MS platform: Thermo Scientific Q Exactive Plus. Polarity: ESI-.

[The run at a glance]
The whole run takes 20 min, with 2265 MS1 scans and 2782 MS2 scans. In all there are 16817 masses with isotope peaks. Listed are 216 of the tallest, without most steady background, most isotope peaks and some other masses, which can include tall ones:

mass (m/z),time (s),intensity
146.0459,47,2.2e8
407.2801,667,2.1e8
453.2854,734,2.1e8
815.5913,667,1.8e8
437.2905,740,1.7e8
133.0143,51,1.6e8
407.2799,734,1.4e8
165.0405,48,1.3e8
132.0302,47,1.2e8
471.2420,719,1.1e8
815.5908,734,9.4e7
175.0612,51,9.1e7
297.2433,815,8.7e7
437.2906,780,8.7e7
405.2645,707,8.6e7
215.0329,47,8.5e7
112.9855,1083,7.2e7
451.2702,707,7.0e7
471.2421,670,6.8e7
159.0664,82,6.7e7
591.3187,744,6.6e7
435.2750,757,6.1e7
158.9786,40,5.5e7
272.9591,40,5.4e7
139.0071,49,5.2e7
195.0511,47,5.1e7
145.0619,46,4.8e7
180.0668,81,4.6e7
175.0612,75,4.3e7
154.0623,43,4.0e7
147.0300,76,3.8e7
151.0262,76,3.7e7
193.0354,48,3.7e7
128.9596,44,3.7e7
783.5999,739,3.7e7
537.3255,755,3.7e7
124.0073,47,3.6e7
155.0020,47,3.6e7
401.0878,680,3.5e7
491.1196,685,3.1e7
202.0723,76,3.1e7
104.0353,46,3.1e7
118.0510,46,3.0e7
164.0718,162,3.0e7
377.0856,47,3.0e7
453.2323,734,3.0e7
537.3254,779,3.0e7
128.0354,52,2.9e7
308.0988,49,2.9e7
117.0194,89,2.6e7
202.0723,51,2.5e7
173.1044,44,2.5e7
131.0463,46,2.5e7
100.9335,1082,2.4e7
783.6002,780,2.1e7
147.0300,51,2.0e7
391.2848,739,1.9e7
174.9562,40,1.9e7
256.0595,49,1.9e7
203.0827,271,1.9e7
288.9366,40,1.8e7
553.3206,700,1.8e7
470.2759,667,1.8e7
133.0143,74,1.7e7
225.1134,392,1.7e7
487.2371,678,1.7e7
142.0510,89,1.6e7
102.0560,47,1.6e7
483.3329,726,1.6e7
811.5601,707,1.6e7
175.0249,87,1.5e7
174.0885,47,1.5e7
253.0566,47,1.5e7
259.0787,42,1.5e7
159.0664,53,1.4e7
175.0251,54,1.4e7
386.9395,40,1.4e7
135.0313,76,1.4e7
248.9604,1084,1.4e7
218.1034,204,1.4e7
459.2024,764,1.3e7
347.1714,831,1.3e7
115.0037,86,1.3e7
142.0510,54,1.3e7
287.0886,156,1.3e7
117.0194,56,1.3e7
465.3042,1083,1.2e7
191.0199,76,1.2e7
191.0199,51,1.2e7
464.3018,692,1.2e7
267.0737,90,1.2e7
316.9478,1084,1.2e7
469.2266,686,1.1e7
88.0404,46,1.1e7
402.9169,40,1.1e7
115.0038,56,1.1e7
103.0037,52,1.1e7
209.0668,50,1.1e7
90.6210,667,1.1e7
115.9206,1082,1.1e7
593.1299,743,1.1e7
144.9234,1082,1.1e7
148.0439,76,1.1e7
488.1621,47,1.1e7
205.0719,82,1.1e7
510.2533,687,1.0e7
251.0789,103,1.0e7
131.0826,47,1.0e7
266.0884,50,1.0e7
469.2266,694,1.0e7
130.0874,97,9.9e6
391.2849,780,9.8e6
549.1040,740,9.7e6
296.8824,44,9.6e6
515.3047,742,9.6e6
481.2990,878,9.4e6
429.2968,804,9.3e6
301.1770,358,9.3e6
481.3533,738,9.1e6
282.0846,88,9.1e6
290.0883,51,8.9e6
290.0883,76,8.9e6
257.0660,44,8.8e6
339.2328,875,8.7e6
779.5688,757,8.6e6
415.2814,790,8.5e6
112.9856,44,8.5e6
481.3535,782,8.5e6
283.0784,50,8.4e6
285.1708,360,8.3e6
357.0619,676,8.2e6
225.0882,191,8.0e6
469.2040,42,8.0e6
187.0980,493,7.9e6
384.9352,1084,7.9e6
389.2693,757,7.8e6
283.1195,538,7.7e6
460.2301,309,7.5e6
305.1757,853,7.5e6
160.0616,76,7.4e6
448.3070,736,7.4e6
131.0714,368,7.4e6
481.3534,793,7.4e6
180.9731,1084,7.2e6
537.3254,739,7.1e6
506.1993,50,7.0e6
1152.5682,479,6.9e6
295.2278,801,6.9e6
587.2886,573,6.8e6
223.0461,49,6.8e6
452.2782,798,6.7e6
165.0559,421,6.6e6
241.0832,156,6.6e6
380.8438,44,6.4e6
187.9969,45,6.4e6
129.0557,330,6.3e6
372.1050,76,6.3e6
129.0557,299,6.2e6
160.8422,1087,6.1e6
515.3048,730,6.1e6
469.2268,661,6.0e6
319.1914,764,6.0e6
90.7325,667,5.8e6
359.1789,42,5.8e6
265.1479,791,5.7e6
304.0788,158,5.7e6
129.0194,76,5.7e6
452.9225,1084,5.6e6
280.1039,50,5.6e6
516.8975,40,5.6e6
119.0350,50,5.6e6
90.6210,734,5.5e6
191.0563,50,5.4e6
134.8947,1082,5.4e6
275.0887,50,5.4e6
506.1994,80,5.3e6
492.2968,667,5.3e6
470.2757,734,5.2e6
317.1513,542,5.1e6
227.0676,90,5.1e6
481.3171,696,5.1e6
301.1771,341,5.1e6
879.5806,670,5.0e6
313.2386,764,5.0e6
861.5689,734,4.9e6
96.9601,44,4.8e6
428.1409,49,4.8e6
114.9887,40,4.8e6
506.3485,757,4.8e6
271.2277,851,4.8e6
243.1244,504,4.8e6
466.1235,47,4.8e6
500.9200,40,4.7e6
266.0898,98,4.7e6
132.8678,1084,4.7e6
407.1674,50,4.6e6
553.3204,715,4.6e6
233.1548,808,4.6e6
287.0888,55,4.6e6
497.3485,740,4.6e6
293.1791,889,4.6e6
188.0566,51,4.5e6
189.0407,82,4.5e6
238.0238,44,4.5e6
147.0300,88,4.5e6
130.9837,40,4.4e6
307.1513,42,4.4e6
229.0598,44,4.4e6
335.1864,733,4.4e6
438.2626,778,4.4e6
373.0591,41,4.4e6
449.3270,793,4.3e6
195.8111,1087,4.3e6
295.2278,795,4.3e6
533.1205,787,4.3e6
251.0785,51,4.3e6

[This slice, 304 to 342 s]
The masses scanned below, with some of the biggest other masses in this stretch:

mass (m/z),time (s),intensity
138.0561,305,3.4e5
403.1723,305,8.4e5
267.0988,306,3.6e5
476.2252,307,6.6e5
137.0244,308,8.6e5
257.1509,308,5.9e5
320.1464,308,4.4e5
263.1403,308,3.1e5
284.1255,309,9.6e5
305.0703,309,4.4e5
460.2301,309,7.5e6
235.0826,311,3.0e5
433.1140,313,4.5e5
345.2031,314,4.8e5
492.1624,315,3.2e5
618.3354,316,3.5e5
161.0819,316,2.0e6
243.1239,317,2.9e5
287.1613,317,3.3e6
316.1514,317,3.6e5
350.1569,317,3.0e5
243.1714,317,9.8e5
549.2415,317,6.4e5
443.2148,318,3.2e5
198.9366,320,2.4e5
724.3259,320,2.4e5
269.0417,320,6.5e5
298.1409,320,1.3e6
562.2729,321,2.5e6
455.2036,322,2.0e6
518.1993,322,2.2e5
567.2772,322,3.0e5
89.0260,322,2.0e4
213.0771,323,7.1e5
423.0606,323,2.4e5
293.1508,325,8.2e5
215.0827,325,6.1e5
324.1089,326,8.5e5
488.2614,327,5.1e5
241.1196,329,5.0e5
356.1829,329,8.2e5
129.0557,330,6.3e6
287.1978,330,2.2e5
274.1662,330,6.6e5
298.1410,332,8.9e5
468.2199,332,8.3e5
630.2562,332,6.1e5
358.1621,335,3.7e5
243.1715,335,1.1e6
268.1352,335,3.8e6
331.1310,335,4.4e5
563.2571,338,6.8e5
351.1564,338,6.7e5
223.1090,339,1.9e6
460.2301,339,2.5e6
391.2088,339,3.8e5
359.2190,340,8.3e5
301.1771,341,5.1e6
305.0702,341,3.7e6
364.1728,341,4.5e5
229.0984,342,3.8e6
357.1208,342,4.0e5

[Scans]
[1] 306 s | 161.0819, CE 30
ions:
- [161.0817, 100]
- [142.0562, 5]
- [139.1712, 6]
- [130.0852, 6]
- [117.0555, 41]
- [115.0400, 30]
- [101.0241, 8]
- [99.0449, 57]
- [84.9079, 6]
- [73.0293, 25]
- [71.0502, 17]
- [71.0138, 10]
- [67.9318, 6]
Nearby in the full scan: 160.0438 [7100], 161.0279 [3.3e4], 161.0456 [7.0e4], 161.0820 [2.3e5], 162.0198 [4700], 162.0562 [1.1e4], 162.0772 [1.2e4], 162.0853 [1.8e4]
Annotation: The ion is C7H13O4-. (p = 1.00).
Peaks: m/z 161.0817 C7H13O4- (precursor) | m/z 117.0555 C5H9O3- loss of C2H4O | m/z 115.0400 C5H7O3- loss of C2H6O | m/z 101.0241 C4H5O3- loss of C3H8O | m/z 99.0449 C5H7O2- loss of C2H6O2 | m/z 73.0293 C3H5O2- loss of C4H8O2 | m/z 71.0502 C4H7O- loss of C3H6O3 | m/z 71.0138 C3H3O2- loss of C4H10O2

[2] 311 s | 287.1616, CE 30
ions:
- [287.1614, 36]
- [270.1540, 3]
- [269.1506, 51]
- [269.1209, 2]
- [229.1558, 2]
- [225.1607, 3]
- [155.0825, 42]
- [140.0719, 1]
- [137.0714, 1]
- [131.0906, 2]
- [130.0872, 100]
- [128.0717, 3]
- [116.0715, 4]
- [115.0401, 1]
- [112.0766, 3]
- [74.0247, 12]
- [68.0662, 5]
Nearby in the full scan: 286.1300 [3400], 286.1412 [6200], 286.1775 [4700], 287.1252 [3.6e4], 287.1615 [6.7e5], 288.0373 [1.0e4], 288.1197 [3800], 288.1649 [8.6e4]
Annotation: Ion C13H23N2O5-, likely [M-H]- of C13H24N2O5; structure open. (p = 0.99). Likely class: Carboxylic acids and derivatives.
Peaks: m/z 287.1614 C13H23N2O5- (precursor) | m/z 269.1506 C13H21N2O4- loss of H2O | m/z 155.0825 C7H11N2O2- | m/z 130.0872 C6H12NO2- | m/z 116.0715 C5H10NO2- | m/z 74.0247 C2H4NO2-

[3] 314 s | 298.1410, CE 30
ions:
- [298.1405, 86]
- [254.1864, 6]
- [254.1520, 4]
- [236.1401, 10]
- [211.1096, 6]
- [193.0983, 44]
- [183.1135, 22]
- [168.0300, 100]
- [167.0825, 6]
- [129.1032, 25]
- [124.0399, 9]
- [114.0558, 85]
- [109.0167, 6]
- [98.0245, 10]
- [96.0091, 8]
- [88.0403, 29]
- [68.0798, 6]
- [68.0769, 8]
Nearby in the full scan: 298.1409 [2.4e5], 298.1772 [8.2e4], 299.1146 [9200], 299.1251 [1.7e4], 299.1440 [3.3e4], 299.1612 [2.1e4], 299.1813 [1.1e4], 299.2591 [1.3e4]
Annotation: Best ion formula, uncertain: C13H20N3O5-. (p = 0.65).
Peaks: m/z 298.1405 C13H20N3O5- (precursor) | m/z 236.1401 C12H18N3O2- loss of CH2O3 | m/z 211.1096 C10H15N2O3- loss of C3H5NO2 | m/z 193.0983 C10H13N2O2- | m/z 183.1135 C9H15N2O2- | m/z 168.0300 C7H6NO4- | m/z 167.0825 C8H11N2O2- | m/z 129.1032 C6H13N2O- | m/z 124.0399 C6H6NO2- | m/z 114.0558 C5H8NO2- | m/z 98.0245 C4H4NO2- | m/z 96.0091 C4H2NO2- | m/z 88.0403 C3H6NO2-

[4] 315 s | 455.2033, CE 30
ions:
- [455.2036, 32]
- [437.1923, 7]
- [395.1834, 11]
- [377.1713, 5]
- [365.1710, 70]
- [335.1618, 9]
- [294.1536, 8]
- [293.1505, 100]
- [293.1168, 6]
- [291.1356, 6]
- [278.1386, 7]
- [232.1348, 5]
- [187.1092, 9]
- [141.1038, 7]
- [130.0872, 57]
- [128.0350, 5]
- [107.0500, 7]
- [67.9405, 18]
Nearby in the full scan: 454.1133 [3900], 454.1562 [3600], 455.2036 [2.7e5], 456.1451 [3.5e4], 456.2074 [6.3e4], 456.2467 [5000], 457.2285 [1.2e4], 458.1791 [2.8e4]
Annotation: The ion is C21H31N2O9-. (p = 1.00). Likely class: Carboxylic acids and derivatives.
Peaks: m/z 455.2036 C21H31N2O9- (precursor) | m/z 437.1923 C21H29N2O8- loss of H2O | m/z 395.1834 C19H27N2O7- loss of C2H4O2 | m/z 377.1713 C19H25N2O6- loss of C2H6O3 | m/z 365.1710 C18H25N2O6- loss of C3H6O3 | m/z 335.1618 C17H23N2O5- | m/z 293.1505 C15H21N2O4- | m/z 291.1356 C15H19N2O4- | m/z 278.1386 C15H20NO4- | m/z 232.1348 C14H18NO2- | m/z 187.1092 C8H15N2O3- | m/z 141.1038 C7H13N2O- | m/z 130.0872 C6H12NO2- | m/z 128.0350 C5H6NO3- | m/z 107.0500 C7H7O-

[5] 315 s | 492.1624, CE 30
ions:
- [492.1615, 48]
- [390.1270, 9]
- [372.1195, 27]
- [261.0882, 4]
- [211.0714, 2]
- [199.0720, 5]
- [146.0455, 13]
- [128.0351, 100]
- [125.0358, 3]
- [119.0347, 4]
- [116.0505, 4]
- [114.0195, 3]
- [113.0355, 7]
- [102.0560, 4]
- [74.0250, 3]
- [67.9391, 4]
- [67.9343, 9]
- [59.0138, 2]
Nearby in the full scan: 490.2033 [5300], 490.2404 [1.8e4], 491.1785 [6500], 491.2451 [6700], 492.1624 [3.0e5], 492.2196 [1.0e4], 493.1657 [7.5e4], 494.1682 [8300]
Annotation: Ranked ion formulas (unconfirmed): C22H26N3O10-, score 0.69. Top candidate: [M-H]- of C22H27N3O10. Under C22H26N3O10-: fragment formulas: 372.1195 C18H18N3O6-, 261.0882 C13H13N2O4-, 199.0720 C8H11N2O4-, 146.0455 C5H8NO4-, 128.0351 C5H6NO3-, 113.0355 C4H5N2O2-, 102.0560 C4H8NO2-.

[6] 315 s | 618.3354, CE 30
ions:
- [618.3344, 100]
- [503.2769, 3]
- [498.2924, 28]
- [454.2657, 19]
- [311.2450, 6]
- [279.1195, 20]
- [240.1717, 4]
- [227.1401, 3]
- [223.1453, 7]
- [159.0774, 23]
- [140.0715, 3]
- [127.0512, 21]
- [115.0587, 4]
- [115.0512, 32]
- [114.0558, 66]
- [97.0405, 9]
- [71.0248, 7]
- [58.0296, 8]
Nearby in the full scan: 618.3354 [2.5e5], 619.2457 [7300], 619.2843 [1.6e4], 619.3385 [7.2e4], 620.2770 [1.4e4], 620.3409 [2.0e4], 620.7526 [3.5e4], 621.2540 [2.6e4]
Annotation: Unknown.

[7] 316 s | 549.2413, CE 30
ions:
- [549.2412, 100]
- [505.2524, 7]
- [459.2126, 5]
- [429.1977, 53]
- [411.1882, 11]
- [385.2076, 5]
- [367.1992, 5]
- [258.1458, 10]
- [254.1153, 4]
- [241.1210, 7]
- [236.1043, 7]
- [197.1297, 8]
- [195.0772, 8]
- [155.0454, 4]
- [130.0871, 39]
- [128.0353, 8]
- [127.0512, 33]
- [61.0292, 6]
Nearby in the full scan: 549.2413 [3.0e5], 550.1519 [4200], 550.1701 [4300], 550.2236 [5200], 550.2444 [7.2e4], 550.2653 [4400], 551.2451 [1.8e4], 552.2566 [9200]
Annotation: Best ion formula, uncertain: C22H37N4O12-. (p = 0.59).
Peaks: m/z 549.2412 C22H37N4O12- (precursor) | m/z 505.2524 C21H37N4O10- loss of CO2 | m/z 385.2076 C16H33O10- | m/z 367.1992 C17H27N4O5- | m/z 258.1458 C11H20N3O4- | m/z 254.1153 C11H16N3O4- | m/z 241.1210 C14H15N3O-• | m/z 236.1043 C11H14N3O3- | m/z 197.1297 C10H17N2O2- | m/z 195.0772 C9H11N2O3- | m/z 155.0454 C6H7N2O3- | m/z 130.0871 C6H12NO2- | m/z 128.0353 C5H6NO3- | m/z 127.0512 C5H7N2O2- | m/z 61.0292 C2H5O2-

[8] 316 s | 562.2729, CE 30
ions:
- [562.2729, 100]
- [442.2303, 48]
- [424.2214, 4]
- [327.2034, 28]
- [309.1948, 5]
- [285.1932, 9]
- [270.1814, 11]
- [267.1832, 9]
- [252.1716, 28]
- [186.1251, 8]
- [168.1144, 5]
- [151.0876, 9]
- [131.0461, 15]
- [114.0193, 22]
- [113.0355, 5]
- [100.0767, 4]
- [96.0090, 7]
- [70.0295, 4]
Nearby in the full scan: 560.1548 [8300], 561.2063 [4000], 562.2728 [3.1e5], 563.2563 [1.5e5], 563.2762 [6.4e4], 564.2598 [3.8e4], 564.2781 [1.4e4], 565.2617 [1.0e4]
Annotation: Unassigned.

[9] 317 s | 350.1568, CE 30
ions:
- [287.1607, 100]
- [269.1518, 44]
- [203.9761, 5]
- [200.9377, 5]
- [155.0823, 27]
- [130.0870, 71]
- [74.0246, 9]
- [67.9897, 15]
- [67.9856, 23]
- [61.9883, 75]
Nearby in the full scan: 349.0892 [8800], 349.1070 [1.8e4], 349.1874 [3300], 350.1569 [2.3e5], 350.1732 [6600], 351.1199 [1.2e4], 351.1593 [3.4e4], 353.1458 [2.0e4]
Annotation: Elutes with scan 2, and the two masses fit one molecule, C13H24N2O5, as [M-H]- there and [M+NO3]- here. Without that clue: Ranked ion formulas (unconfirmed): C13H24N3O8-, score 0.63. Under C13H24N3O8-: fragments: 155.0823 C7H11N2O2-, 130.0870 C6H12NO2-, 74.0246 C2H4NO2-.

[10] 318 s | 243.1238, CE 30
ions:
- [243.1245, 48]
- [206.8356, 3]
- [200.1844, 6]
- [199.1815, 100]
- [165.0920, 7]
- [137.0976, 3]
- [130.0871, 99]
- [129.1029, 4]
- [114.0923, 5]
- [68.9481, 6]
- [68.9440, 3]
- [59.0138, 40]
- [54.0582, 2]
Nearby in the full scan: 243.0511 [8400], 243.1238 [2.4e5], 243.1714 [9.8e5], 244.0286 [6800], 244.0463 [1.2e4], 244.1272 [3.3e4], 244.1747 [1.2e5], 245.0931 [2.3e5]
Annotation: Not annotated. The spectrum may be mixed.

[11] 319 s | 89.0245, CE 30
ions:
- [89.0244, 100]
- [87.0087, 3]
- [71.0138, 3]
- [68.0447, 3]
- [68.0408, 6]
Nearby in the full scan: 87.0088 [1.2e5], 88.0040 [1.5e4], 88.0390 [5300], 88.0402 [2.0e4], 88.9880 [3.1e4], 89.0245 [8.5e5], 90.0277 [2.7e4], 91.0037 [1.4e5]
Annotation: The ion is C3H5O3-. May be an in-source fragment.

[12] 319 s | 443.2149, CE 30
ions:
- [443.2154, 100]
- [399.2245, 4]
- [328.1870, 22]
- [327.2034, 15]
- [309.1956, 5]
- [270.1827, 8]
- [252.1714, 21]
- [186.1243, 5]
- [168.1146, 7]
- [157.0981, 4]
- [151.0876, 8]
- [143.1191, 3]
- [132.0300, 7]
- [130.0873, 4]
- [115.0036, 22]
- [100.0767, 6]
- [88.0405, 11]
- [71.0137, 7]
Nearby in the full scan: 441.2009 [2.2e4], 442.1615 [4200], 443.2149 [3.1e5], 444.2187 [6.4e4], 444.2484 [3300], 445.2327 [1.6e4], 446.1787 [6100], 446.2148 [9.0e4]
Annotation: Losses from the precursor: CO2 to 399.2245. Ranked ion formulas (unconfirmed): C19H31N4O8-, score 0.57. Under C19H31N4O8-: assigned ions: 399.2245 C18H31N4O6-, 328.1870 C15H26N3O5-, 270.1827 C13H24N3O3-, 252.1714 C13H22N3O2-, 186.1243 C8H16N3O2-, 168.1146 C8H14N3O-, 157.0981 C7H13N2O2-, 151.0876 C8H11N2O-, 143.1191 C7H15N2O-, 132.0300 C4H6NO4-, 130.0873 C6H12NO2-, 115.0036 C4H3O4-, 100.0767 C5H10NO-, 88.0405 C3H6NO2-, 71.0137 C3H3O2-.

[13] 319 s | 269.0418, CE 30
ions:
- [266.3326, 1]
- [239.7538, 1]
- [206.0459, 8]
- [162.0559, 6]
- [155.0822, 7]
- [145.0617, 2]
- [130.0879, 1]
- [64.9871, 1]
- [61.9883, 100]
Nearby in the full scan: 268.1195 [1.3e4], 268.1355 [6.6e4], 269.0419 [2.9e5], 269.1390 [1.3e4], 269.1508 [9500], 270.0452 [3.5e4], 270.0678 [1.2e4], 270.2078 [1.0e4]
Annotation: The ion is C10H9N2O7-. (p = 0.98).
Peaks: m/z 162.0559 C9H8NO2-

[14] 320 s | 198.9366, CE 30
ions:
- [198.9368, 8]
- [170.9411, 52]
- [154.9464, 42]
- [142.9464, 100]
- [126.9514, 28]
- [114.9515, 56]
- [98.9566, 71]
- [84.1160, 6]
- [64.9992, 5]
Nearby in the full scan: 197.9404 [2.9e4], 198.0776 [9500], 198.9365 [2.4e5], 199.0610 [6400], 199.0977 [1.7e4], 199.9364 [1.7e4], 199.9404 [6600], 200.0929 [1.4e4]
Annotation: Reads as inorganic or metal-containing ion. (p = 0.80)

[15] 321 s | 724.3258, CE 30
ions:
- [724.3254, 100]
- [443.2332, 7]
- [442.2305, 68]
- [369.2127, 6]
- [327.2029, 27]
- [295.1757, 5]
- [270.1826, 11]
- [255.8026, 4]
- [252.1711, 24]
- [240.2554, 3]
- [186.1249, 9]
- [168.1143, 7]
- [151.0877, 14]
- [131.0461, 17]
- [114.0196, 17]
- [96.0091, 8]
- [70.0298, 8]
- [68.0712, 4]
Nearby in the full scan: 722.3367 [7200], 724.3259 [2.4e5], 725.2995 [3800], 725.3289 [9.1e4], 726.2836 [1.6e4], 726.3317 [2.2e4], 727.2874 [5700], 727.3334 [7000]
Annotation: No annotation.

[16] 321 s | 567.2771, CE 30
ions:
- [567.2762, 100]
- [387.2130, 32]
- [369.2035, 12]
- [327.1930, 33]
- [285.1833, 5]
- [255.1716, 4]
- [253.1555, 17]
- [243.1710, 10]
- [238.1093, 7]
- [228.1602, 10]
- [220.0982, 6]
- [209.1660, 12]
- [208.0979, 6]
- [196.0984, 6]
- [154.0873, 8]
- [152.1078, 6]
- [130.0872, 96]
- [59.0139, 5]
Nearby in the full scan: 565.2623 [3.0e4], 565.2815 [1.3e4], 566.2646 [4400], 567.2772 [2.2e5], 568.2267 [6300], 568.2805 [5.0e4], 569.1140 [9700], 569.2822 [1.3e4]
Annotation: Losses from the precursor: C6H12O6 to 387.2130, C12H20O10 to 243.1710.

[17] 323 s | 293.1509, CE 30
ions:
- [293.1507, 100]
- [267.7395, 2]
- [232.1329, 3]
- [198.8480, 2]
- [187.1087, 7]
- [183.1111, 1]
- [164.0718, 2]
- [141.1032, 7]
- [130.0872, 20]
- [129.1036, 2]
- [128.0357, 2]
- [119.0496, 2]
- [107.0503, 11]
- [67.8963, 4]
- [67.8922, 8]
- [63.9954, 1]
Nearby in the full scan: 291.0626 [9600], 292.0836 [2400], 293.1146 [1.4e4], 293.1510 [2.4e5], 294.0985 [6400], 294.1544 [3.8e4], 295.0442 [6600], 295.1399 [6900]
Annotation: [M-H]- of C15H22N2O4; a weak lead is H-Tyr-Leu-OH, CC(C)CC(NC(=O)C(N)Cc1ccc(O)cc1)C(=O)O or something close to it. (p = 0.52). Likely class: Carboxylic acids and derivatives.
Peaks: m/z 293.1507 C15H21N2O4- (precursor) | m/z 187.1087 C8H15N2O3- | m/z 164.0718 C9H10NO2- | m/z 141.1032 C7H13N2O- | m/z 130.0872 C6H12NO2- | m/z 129.1036 C6H13N2O- | m/z 128.0357 C5H6NO3- | m/z 119.0496 C8H7O- | m/z 107.0503 C7H7O-

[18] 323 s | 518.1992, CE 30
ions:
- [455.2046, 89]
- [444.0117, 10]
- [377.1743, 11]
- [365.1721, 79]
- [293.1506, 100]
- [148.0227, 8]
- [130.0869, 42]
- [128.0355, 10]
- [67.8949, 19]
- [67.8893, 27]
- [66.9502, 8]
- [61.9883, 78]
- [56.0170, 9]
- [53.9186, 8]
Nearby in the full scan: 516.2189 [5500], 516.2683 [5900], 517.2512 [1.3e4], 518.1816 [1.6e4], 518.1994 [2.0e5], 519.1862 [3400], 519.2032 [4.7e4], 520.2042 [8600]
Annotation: Ranked ion formulas (unconfirmed): C21H32N3O12-, score 0.65. Under C21H32N3O12-: fragments: 365.1721 C18H25N2O6-, 293.1506 C15H21N2O4-, 130.0869 C6H12NO2-, 128.0355 C5H6NO3-.

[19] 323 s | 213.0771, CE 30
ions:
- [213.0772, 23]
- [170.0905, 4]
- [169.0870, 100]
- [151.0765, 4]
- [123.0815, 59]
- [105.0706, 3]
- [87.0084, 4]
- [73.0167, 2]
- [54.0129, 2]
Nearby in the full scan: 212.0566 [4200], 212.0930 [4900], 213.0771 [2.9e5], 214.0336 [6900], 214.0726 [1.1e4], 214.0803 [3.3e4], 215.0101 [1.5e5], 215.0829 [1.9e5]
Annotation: Ion C10H13O5-, likely [M-H]- of C10H14O5; structure open. (p = 0.97).
Peaks: m/z 213.0772 C10H13O5- (precursor) | m/z 169.0870 C9H13O3- loss of CO2 | m/z 151.0765 C9H11O2- loss of CH2O3 | m/z 123.0815 C8H11O- loss of C2H2O4 | m/z 87.0084 C3H3O3-

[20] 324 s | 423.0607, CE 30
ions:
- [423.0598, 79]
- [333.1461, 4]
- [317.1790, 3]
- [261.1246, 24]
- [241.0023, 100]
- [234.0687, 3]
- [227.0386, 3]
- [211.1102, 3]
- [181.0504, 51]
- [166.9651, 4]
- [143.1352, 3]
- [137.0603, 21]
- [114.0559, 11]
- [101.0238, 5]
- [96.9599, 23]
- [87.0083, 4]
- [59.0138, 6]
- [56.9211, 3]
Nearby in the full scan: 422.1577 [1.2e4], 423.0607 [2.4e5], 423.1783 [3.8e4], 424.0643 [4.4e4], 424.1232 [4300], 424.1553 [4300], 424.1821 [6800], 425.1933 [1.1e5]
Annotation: Best ion formula, uncertain: C15H19O12S-. (p = 0.77). Likely class: Organooxygen compounds.
Peaks: m/z 423.0598 C15H19O12S- (precursor) | m/z 241.0023 C6H9O8S- | m/z 181.0504 C9H9O4- | m/z 137.0603 C8H9O2- | m/z 101.0238 C4H5O3- | m/z 96.9599 HO4S- | m/z 59.0138 C2H3O2-

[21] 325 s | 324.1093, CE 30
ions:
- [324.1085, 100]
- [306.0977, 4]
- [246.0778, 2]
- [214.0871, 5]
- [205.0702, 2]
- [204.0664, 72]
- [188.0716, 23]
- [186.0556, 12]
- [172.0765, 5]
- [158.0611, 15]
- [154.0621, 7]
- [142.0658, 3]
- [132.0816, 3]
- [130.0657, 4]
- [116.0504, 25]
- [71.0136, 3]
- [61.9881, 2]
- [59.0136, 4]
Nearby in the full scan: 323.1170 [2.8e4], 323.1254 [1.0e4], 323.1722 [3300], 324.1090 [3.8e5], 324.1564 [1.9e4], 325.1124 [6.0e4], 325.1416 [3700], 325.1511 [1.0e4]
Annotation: Ion C15H18NO7-, likely [M-H]- of C15H19NO7; structure open. (p = 0.95).
Peaks: m/z 324.1085 C15H18NO7- (precursor) | m/z 306.0977 C15H16NO6- loss of H2O | m/z 214.0871 C13H12NO2- | m/z 204.0664 C11H10NO3- | m/z 188.0716 C11H10NO2- | m/z 186.0556 C11H8NO2- | m/z 172.0765 C11H10NO- | m/z 158.0611 C10H8NO- | m/z 130.0657 C9H8N- | m/z 116.0504 C8H6N- | m/z 71.0136 C3H3O2- | m/z 59.0136 C2H3O2-
Candidates for C15H19NO7 [M-H]-, with the chance of each: O=C(O)C(O)(Cc1c[nH]c2ccccc12)C(O)C(O)C(O)CO (in silico): 12% | none of these: 88%

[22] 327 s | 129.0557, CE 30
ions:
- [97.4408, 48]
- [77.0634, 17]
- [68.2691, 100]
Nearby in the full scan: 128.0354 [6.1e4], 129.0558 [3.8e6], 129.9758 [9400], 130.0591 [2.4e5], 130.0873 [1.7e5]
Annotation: The ion is C6H9O3-. A better scan would help confirm this. Much of the strong signal is not assigned to this ion.

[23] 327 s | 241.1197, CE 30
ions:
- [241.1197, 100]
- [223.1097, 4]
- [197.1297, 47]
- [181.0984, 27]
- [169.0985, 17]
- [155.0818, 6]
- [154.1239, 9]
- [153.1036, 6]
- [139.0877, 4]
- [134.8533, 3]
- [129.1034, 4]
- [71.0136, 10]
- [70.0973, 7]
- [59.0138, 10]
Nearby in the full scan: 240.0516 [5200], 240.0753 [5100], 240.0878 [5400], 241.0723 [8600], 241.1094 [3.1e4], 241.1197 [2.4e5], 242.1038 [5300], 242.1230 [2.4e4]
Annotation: The ion is C11H17N2O4-. (p = 1.00).
Peaks: m/z 241.1197 C11H17N2O4- (precursor) | m/z 223.1097 C11H15N2O3- loss of H2O | m/z 197.1297 C10H17N2O2- loss of CO2 | m/z 181.0984 C9H13N2O2- loss of C2H4O2 | m/z 169.0985 C8H13N2O2- loss of C3H4O2 | m/z 155.0818 C7H11N2O2- loss of C4H6O2 | m/z 154.1239 C9H16NO- loss of C2HNO3 | m/z 153.1036 C8H13N2O- loss of C3H4O3 | m/z 139.0877 C7H11N2O- | m/z 129.1034 C6H13N2O- | m/z 71.0136 C3H3O2- | m/z 59.0138 C2H3O2-

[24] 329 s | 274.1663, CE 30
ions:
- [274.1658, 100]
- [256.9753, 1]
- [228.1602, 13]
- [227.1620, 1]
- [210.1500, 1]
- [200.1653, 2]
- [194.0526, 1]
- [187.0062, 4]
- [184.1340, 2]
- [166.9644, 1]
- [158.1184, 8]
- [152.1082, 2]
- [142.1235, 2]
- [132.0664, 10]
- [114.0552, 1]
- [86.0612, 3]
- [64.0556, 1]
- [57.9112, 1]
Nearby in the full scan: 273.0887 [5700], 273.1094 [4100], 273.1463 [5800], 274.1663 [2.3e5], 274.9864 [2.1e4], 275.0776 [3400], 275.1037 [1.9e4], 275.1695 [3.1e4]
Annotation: The ion is C13H24NO5-. (p = 0.99).
Peaks: m/z 274.1658 C13H24NO5- (precursor) | m/z 228.1602 C12H22NO3- loss of CH2O2 | m/z 210.1500 C12H20NO2- loss of CH2O2 + H2O | m/z 200.1653 C11H22NO2- loss of C2H2O3 | m/z 184.1340 C10H18NO2- loss of C3H6O3 | m/z 158.1184 C8H16NO2- | m/z 152.1082 C9H14NO- | m/z 142.1235 C8H16NO- | m/z 132.0664 C5H10NO3- | m/z 114.0552 C5H8NO2- | m/z 86.0612 C4H8NO-

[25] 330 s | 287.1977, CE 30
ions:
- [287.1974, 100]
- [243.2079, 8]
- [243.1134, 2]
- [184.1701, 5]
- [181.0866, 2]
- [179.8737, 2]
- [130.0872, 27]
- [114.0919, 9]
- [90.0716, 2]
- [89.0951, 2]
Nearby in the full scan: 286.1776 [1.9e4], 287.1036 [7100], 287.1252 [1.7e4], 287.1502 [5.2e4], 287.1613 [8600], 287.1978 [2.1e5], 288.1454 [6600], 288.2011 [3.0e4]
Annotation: The ion is C14H27N2O4-. (p = 0.95).
Peaks: m/z 287.1974 C14H27N2O4- (precursor) | m/z 243.2079 C13H27N2O2- loss of CO2 | m/z 184.1701 C11H22NO- | m/z 130.0872 C6H12NO2- | m/z 114.0919 C6H12NO-

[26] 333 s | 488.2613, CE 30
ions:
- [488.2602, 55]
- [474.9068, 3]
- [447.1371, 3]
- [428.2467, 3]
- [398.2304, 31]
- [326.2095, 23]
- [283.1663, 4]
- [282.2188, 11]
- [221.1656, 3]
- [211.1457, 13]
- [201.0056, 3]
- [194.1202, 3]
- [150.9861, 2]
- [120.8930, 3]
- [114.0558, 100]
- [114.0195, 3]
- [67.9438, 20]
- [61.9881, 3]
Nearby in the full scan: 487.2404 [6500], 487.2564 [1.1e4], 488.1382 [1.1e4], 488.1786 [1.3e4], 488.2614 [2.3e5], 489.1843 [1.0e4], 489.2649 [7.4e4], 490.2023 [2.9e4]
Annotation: Ion C22H38N3O9-, likely [M-H]- of C22H39N3O9; structure open. (p = 0.97). Likely class: Carboxylic acids and derivatives.
Peaks: m/z 488.2602 C22H38N3O9- (precursor) | m/z 398.2304 C19H32N3O6- loss of C3H6O3 | m/z 283.1663 C14H23N2O4- | m/z 282.2188 C15H28N3O2- | m/z 211.1457 C11H19N2O2- | m/z 114.0558 C5H8NO2-

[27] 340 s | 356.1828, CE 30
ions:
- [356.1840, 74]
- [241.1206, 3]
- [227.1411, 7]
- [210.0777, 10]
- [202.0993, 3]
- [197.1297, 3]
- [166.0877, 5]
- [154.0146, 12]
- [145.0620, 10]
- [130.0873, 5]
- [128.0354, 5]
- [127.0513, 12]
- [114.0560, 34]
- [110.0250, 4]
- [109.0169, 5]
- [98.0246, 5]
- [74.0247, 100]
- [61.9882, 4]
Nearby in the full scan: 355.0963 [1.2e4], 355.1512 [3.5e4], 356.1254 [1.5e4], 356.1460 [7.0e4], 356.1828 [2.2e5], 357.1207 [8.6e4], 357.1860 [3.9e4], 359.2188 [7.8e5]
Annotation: Ion C16H26N3O6-, likely [M-H]- of C16H27N3O6; structure open. (p = 0.94).
Peaks: m/z 356.1840 C16H26N3O6- (precursor) | m/z 210.0777 C10H12NO4- | m/z 166.0877 C9H12NO2- | m/z 154.0146 C6H4NO4- | m/z 145.0620 C5H9N2O3- | m/z 130.0873 C6H12NO2- | m/z 128.0354 C5H6NO3- | m/z 127.0513 C5H7N2O2- | m/z 114.0560 C5H8NO2- | m/z 98.0246 C4H4NO2- | m/z 74.0247 C2H4NO2-

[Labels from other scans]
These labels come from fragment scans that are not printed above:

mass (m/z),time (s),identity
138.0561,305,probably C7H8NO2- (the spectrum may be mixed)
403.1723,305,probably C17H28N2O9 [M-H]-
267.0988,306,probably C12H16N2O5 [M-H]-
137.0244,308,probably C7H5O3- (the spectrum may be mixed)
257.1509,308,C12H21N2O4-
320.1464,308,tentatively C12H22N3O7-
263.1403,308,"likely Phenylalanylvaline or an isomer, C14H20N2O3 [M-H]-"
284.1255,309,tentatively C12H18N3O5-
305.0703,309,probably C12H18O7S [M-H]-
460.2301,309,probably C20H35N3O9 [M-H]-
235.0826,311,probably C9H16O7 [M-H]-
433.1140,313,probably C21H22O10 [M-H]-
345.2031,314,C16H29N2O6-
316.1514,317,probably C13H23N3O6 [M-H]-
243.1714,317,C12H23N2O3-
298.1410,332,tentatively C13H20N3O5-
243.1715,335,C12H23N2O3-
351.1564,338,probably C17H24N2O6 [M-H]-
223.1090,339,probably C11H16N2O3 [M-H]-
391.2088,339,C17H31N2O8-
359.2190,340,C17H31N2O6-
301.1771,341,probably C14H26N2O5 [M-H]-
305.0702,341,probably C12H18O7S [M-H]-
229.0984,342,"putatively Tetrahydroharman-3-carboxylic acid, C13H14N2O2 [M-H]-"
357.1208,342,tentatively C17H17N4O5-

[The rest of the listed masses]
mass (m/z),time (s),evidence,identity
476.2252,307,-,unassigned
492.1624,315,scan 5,unassigned
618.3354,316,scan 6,unassigned
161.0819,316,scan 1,C7H13O4-
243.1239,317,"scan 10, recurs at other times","unassigned (perhaps background, or a peak's tail)"
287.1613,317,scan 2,probably C13H24N2O5 [M-H]-
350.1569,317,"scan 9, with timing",probably [M+NO3]- of the molecule that gives 287.1613 (C13H24N2O5)
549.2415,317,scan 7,tentatively C22H37N4O12-
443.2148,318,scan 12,unassigned
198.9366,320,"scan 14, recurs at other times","probably an inorganic or metal-containing ion (perhaps background, or a peak's tail)"
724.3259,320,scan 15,unassigned
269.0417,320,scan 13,C10H9N2O7-
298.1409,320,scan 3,tentatively C13H20N3O5-
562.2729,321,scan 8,unassigned
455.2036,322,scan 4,C21H31N2O9-
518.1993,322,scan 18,unassigned
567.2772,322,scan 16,unassigned
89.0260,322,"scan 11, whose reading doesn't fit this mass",unassigned
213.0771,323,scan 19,probably C10H14O5 [M-H]-
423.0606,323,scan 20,tentatively C15H19O12S-
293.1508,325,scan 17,"tentatively H-Tyr-Leu-OH or an isomer, C15H22N2O4 [M-H]-"
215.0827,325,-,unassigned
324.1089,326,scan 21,probably C15H19NO7 [M-H]-
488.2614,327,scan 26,probably C22H39N3O9 [M-H]-
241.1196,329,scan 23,C11H17N2O4-
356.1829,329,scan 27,probably C16H27N3O6 [M-H]-
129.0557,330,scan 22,probably C6H9O3- (the spectrum may be mixed)
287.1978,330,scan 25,C14H27N2O4-
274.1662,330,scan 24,C13H24NO5-
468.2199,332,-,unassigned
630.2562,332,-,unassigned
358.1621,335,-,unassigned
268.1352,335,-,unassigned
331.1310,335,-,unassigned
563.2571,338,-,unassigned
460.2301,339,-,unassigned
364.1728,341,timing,probably [M+NO3]- of the molecule that gives 301.1771 (C14H26N2O5)

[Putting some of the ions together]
- At 317 s, 2 masses probably come from one molecule, C13H24N2O5: 287.1613 [M-H]- and 350.1569 [M+NO3]-.
- At 341 s, 2 masses probably come from one molecule, C14H26N2O5: 301.1771 [M-H]- and 364.1728 [M+NO3]-.